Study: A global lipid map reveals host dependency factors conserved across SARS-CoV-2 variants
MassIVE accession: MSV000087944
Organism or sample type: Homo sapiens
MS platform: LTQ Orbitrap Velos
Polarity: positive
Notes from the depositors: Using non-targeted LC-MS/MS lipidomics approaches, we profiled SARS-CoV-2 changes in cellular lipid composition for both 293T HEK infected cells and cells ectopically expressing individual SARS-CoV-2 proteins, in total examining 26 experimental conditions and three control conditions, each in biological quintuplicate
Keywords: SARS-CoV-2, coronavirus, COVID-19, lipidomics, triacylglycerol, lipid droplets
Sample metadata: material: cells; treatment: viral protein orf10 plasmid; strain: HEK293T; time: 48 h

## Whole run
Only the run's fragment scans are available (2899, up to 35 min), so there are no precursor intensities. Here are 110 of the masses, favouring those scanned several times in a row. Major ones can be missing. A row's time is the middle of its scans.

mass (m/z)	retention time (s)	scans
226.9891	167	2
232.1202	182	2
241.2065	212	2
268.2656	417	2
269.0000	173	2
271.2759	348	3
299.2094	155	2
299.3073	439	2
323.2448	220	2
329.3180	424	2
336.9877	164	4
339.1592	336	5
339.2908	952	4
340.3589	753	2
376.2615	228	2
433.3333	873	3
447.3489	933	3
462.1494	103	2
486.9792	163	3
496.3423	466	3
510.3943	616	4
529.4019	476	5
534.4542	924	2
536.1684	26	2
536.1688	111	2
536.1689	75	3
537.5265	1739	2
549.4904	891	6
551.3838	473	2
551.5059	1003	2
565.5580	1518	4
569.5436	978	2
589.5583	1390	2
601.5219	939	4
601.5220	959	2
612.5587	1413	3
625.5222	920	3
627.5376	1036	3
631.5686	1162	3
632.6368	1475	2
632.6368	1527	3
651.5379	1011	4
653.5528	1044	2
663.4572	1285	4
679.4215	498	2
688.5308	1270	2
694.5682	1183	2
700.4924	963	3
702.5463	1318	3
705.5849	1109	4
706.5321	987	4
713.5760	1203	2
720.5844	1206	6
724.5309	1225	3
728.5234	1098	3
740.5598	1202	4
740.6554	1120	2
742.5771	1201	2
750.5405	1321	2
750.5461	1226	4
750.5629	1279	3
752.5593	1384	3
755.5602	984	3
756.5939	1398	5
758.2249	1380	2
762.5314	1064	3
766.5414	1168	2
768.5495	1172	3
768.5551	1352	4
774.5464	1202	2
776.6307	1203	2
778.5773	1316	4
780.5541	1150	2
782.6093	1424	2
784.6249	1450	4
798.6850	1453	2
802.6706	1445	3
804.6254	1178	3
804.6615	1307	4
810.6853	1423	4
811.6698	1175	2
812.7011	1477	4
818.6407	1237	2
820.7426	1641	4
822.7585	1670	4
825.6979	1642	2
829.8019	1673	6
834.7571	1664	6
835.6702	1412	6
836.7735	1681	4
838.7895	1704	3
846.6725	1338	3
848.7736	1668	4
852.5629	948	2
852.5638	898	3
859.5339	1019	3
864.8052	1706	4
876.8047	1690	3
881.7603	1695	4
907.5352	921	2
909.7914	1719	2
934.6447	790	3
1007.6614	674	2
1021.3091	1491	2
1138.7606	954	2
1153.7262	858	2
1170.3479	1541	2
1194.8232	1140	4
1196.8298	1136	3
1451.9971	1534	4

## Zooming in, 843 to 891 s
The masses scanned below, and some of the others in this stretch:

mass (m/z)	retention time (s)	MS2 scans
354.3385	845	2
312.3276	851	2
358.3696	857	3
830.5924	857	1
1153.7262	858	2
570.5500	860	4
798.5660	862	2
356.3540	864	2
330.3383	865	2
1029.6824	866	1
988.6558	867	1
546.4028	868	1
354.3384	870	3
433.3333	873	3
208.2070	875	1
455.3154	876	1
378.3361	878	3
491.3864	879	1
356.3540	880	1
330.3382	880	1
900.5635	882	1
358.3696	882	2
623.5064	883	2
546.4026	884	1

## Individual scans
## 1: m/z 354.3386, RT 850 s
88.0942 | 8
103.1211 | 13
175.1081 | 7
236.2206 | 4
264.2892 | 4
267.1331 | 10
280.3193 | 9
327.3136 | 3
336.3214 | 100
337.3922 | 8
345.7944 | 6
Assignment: Best ion formula, uncertain: C22H44NO2+. A better scan would help confirm this. Some main peaks are unassigned, so the spectrum may be mixed.

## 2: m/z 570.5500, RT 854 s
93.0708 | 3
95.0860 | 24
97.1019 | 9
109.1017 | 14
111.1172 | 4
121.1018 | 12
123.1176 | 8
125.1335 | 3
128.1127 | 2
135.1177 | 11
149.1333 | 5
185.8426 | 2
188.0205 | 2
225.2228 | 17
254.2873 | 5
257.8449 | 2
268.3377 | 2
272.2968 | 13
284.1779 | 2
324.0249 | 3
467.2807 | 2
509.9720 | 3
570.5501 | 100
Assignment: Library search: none. No confident formula. By mass alone: 149.1333 C11H17+, 135.1177 C10H15+, 125.1335 C9H17+, 123.1176 C9H15+, 121.1018 C9H13+, 111.1172 C8H15+, 109.1017 C8H13+, 97.1019 C7H13+, 95.0860 C7H11+, 93.0708 C7H9+.

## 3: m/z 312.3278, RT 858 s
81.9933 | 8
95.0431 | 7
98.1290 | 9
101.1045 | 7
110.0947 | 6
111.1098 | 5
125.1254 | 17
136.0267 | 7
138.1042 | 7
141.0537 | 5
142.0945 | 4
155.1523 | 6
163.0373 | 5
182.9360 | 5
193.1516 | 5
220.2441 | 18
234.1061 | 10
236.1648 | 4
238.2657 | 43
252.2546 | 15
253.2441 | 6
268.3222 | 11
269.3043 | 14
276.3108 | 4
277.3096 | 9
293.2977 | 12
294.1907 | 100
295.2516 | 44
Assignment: Best ion formula, uncertain: C20H42NO+. A better scan would help confirm this. Some main peaks are unassigned, so the spectrum may be mixed.

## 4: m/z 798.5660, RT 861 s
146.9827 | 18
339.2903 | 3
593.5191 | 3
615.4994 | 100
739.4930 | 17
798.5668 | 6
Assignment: Likely formula C42H82NO9P ([M+Na]+, ion C42H82NNaO9P+). Estimated probability 0.76.
Peak assignments:
- 798.5668 C42H82NNaO9P+ precursor
- 739.4930 C39H73NaO9P+ (loss of C3H9N)
- 615.4994 C37H68NaO5+
- 146.9827 C2H5NaO4P+

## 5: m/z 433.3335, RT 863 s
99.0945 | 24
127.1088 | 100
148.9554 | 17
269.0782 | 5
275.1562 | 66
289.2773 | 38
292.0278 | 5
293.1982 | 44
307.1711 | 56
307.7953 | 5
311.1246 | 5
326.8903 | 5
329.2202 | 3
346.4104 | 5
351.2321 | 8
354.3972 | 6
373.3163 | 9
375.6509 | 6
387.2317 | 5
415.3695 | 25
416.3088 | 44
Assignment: Best ion formula, uncertain: C27H45O4+. A better scan would help confirm this. Some main peaks are unassigned, so the spectrum may be mixed.

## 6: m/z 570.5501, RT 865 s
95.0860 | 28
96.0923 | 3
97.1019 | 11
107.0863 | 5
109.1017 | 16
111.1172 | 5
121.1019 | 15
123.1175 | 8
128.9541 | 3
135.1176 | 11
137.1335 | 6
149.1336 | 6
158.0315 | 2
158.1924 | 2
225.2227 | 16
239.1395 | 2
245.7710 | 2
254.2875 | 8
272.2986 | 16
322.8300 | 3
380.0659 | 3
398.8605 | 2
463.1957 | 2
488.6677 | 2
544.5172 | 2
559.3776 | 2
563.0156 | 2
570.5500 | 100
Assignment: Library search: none. No confident formula. By mass alone: 149.1336 C11H17+, 137.1335 C10H17+, 135.1176 C10H15+, 123.1175 C9H15+, 121.1019 C9H13+, 111.1172 C8H15+, 109.1017 C8H13+, 107.0863 C8H11+, 97.1019 C7H13+, 95.0860 C7H11+.

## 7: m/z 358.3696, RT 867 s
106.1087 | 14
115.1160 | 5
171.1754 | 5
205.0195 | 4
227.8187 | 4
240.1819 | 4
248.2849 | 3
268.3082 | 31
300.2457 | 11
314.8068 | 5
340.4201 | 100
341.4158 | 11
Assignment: Composition C22H48NO2+; not identified further. A better scan would help confirm this. Some main peaks are unassigned, so the spectrum may be mixed.

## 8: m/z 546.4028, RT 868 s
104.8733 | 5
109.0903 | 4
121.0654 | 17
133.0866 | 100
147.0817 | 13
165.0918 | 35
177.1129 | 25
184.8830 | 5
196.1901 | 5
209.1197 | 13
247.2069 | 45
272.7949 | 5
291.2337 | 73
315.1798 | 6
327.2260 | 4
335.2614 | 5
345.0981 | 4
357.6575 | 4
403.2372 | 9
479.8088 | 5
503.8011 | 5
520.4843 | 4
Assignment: Tentatively CCCCCCCCCc1ccc(OCCOCCOCCOCCOCCOCCOCCO)cc1 or a related isomer (C29H52O8, [M+NH4]+). Estimated probability 0.51.
Structure candidates for C29H52O8 [M+NH4]+, most likely first:
- CCCCCCCCCc1ccc(OCCOCCOCCOCCOCCOCCOCCO)cc1 (0.21)
- CCCCCCC(C)(C)c1ccc(OCCOCCOCCOCCOCCOCCOCCO)cc1 (0.17)
- something else (0.62)
Peak assignments:
- 291.2337 C19H31O2+
- 247.2069 C17H27O+
- 165.0918 C10H13O2+
- 147.0817 C10H11O+
- 121.0654 C8H9O+

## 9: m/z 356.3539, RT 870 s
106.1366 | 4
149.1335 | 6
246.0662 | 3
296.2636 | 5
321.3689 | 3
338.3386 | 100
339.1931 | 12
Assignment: Composition C22H46NO2+; not identified further. A better scan would help confirm this.

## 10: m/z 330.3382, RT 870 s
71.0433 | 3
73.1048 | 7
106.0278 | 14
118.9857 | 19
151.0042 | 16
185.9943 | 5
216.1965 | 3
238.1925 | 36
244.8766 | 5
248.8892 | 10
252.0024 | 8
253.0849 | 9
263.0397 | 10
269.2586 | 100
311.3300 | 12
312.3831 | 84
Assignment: Composition C20H44NO2+; not identified further. A better scan would help confirm this. Some main peaks are unassigned, so the spectrum may be mixed.

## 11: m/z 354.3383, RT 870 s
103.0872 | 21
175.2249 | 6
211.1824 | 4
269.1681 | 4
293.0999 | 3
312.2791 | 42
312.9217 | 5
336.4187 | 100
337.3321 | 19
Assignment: Best ion formula, uncertain: C22H44NO2+. A better scan would help confirm this. Some main peaks are unassigned, so the spectrum may be mixed.

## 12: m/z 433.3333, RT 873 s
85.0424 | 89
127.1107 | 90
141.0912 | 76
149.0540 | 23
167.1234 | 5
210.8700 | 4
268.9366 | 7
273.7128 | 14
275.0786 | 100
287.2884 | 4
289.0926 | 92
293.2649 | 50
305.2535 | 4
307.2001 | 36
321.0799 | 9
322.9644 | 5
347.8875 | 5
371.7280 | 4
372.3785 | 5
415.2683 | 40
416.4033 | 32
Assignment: Best ion formula, uncertain: C27H45O4+. A better scan would help confirm this. Some main peaks are unassigned, so the spectrum may be mixed.

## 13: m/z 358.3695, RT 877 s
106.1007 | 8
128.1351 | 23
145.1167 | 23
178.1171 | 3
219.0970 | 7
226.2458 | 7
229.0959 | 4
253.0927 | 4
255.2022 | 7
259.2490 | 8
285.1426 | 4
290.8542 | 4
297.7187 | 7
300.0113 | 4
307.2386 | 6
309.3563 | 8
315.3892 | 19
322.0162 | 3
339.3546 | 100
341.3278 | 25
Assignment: Best ion formula, uncertain: C22H48NO2+. Some main peaks are unassigned, so the spectrum may be mixed.

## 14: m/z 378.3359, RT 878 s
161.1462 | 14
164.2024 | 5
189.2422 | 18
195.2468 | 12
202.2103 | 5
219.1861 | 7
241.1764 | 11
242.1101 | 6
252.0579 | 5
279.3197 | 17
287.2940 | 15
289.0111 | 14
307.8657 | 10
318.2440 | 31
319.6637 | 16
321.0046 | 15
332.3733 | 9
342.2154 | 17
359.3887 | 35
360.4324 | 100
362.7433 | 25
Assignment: Composition C22H45NNaO2+; not identified further. This ion alone may not settle the call. Some main peaks are unassigned, so the spectrum may be mixed.

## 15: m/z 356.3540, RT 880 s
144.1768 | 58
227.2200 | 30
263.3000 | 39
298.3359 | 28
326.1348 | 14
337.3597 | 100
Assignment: Best ion formula, uncertain: C22H46NO2+. Some main peaks are unassigned, so the spectrum may be mixed.

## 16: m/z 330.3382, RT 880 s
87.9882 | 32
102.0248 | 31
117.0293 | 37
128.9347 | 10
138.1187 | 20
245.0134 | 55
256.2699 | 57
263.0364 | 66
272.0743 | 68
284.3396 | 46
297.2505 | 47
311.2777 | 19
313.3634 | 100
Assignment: Best ion formula, uncertain: C20H44NO2+. A better scan would help confirm this. Some main peaks are unassigned, so the spectrum may be mixed.

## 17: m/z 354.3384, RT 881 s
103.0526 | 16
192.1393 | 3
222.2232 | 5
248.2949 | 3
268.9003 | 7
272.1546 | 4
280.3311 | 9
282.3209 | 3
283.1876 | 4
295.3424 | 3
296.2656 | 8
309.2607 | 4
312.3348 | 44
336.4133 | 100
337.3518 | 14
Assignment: Best ion formula, uncertain: C22H44NO2+. A better scan would help confirm this. Some main peaks are unassigned, so the spectrum may be mixed.

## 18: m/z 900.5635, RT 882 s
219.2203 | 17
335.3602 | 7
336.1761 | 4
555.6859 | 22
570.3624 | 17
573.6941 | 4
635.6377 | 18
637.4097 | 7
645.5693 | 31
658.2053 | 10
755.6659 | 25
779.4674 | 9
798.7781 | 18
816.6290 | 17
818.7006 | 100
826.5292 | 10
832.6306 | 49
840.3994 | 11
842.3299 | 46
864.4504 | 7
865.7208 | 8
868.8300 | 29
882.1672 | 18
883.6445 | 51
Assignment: Best ion formula, uncertain: C47H83NO13P+. A better scan would help confirm this. Some main peaks are unassigned, so the spectrum may be mixed.

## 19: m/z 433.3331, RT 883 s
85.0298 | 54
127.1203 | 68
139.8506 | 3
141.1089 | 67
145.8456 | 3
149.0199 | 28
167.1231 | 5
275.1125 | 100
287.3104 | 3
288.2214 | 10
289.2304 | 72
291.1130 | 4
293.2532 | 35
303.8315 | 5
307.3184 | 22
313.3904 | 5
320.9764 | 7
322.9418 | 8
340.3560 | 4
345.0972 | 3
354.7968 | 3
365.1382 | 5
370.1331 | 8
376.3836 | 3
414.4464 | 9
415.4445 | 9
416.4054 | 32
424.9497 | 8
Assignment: Best ion formula, uncertain: C27H45O4+. A better scan would help confirm this. Some main peaks are unassigned, so the spectrum may be mixed.

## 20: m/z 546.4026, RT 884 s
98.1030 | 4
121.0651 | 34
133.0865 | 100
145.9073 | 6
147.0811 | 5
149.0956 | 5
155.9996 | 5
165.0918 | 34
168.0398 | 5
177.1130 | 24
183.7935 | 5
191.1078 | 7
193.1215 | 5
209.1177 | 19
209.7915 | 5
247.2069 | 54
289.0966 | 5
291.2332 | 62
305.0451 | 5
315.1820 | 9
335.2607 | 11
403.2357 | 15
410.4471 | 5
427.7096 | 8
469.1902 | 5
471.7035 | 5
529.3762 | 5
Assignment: Tentatively CCCCCCCCCc1ccc(OCCOCCOCCOCCOCCOCCOCCO)cc1 or a related isomer (C29H52O8, [M+NH4]+). Estimated probability 0.51.
Structure candidates for C29H52O8 [M+NH4]+, most likely first:
- CCCCCCCCCc1ccc(OCCOCCOCCOCCOCCOCCOCCO)cc1 (0.21)
- CCCCCCC(C)(C)c1ccc(OCCOCCOCCOCCOCCOCCOCCO)cc1 (0.17)
- something else (0.62)
Peak assignments:
- 529.3762 C29H53O8+ (loss of NH3)
- 403.2357 C20H35O8+
- 315.1820 C16H27O6+
- 291.2332 C19H31O2+
- 247.2069 C17H27O+
- 209.1177 C12H17O3+
- 191.1078 C12H15O2+
- 165.0918 C10H13O2+
- 147.0811 C10H11O+
- 121.0651 C8H9O+

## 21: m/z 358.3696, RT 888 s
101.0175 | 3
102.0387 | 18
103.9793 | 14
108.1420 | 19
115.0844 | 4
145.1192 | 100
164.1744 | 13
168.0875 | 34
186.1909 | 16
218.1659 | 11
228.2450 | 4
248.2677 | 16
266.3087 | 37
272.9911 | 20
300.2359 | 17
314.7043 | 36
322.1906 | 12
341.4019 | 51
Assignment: Best ion formula, uncertain: C22H48NO2+. A better scan would help confirm this. Some main peaks are unassigned, so the spectrum may be mixed.

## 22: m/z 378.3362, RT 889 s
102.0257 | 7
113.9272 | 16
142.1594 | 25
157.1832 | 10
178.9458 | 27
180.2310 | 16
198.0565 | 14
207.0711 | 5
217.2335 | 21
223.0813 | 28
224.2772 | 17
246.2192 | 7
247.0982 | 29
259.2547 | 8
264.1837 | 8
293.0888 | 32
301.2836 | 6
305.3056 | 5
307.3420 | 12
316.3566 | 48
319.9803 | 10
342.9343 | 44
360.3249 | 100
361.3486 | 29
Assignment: Best ion formula, uncertain: C22H45NNaO2+. This ion alone may not settle the call. Some main peaks are unassigned, so the spectrum may be mixed.

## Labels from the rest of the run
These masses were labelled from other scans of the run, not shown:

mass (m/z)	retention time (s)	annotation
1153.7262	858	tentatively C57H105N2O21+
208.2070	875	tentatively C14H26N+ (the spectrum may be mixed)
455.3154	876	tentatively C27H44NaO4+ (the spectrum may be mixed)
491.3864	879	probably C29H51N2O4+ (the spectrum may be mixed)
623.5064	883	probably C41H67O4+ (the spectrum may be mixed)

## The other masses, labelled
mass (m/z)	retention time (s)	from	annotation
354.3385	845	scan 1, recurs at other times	tentatively C22H44NO2+ (the spectrum may be mixed) (perhaps background, or a peak's tail)
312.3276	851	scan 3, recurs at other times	tentatively C20H42NO+ (the spectrum may be mixed) (perhaps background, or a peak's tail)
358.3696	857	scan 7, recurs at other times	probably C22H48NO2+ (the spectrum may be mixed) (perhaps background, or a peak's tail)
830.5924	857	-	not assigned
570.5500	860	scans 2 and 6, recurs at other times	not assigned (perhaps background, or a peak's tail)
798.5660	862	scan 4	probably C42H82NO9P [M+Na]+
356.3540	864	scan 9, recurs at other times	probably C22H46NO2+ (perhaps background, or a peak's tail)
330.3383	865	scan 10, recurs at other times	probably C20H44NO2+ (the spectrum may be mixed) (perhaps background, or a peak's tail)
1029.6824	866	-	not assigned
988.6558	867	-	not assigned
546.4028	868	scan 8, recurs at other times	tentatively CCCCCCCCCc1ccc(OCCOCCOCCOCCOCCOCCOCCO)cc1 or an isomer, C29H52O8 [M+NH4]+, usually a lab contaminant (perhaps background, or a peak's tail)
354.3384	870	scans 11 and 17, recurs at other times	tentatively C22H44NO2+ (the spectrum may be mixed) (perhaps background, or a peak's tail)
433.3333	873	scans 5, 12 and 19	tentatively C27H45O4+ (the spectrum may be mixed)
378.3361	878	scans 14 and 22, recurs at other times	probably C22H45NNaO2+ (the spectrum may be mixed) (perhaps background, or a peak's tail)
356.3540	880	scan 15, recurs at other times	tentatively C22H46NO2+ (the spectrum may be mixed) (perhaps background, or a peak's tail)
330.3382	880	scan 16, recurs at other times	tentatively C20H44NO2+ (the spectrum may be mixed) (perhaps background, or a peak's tail)
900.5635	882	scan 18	tentatively C47H83NO13P+ (the spectrum may be mixed)
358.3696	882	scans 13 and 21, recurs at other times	tentatively C22H48NO2+ (the spectrum may be mixed) (perhaps background, or a peak's tail)
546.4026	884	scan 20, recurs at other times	tentatively CCCCCCCCCc1ccc(OCCOCCOCCOCCOCCOCCOCCO)cc1 or an isomer, C29H52O8 [M+NH4]+, usually a lab contaminant (perhaps background, or a peak's tail)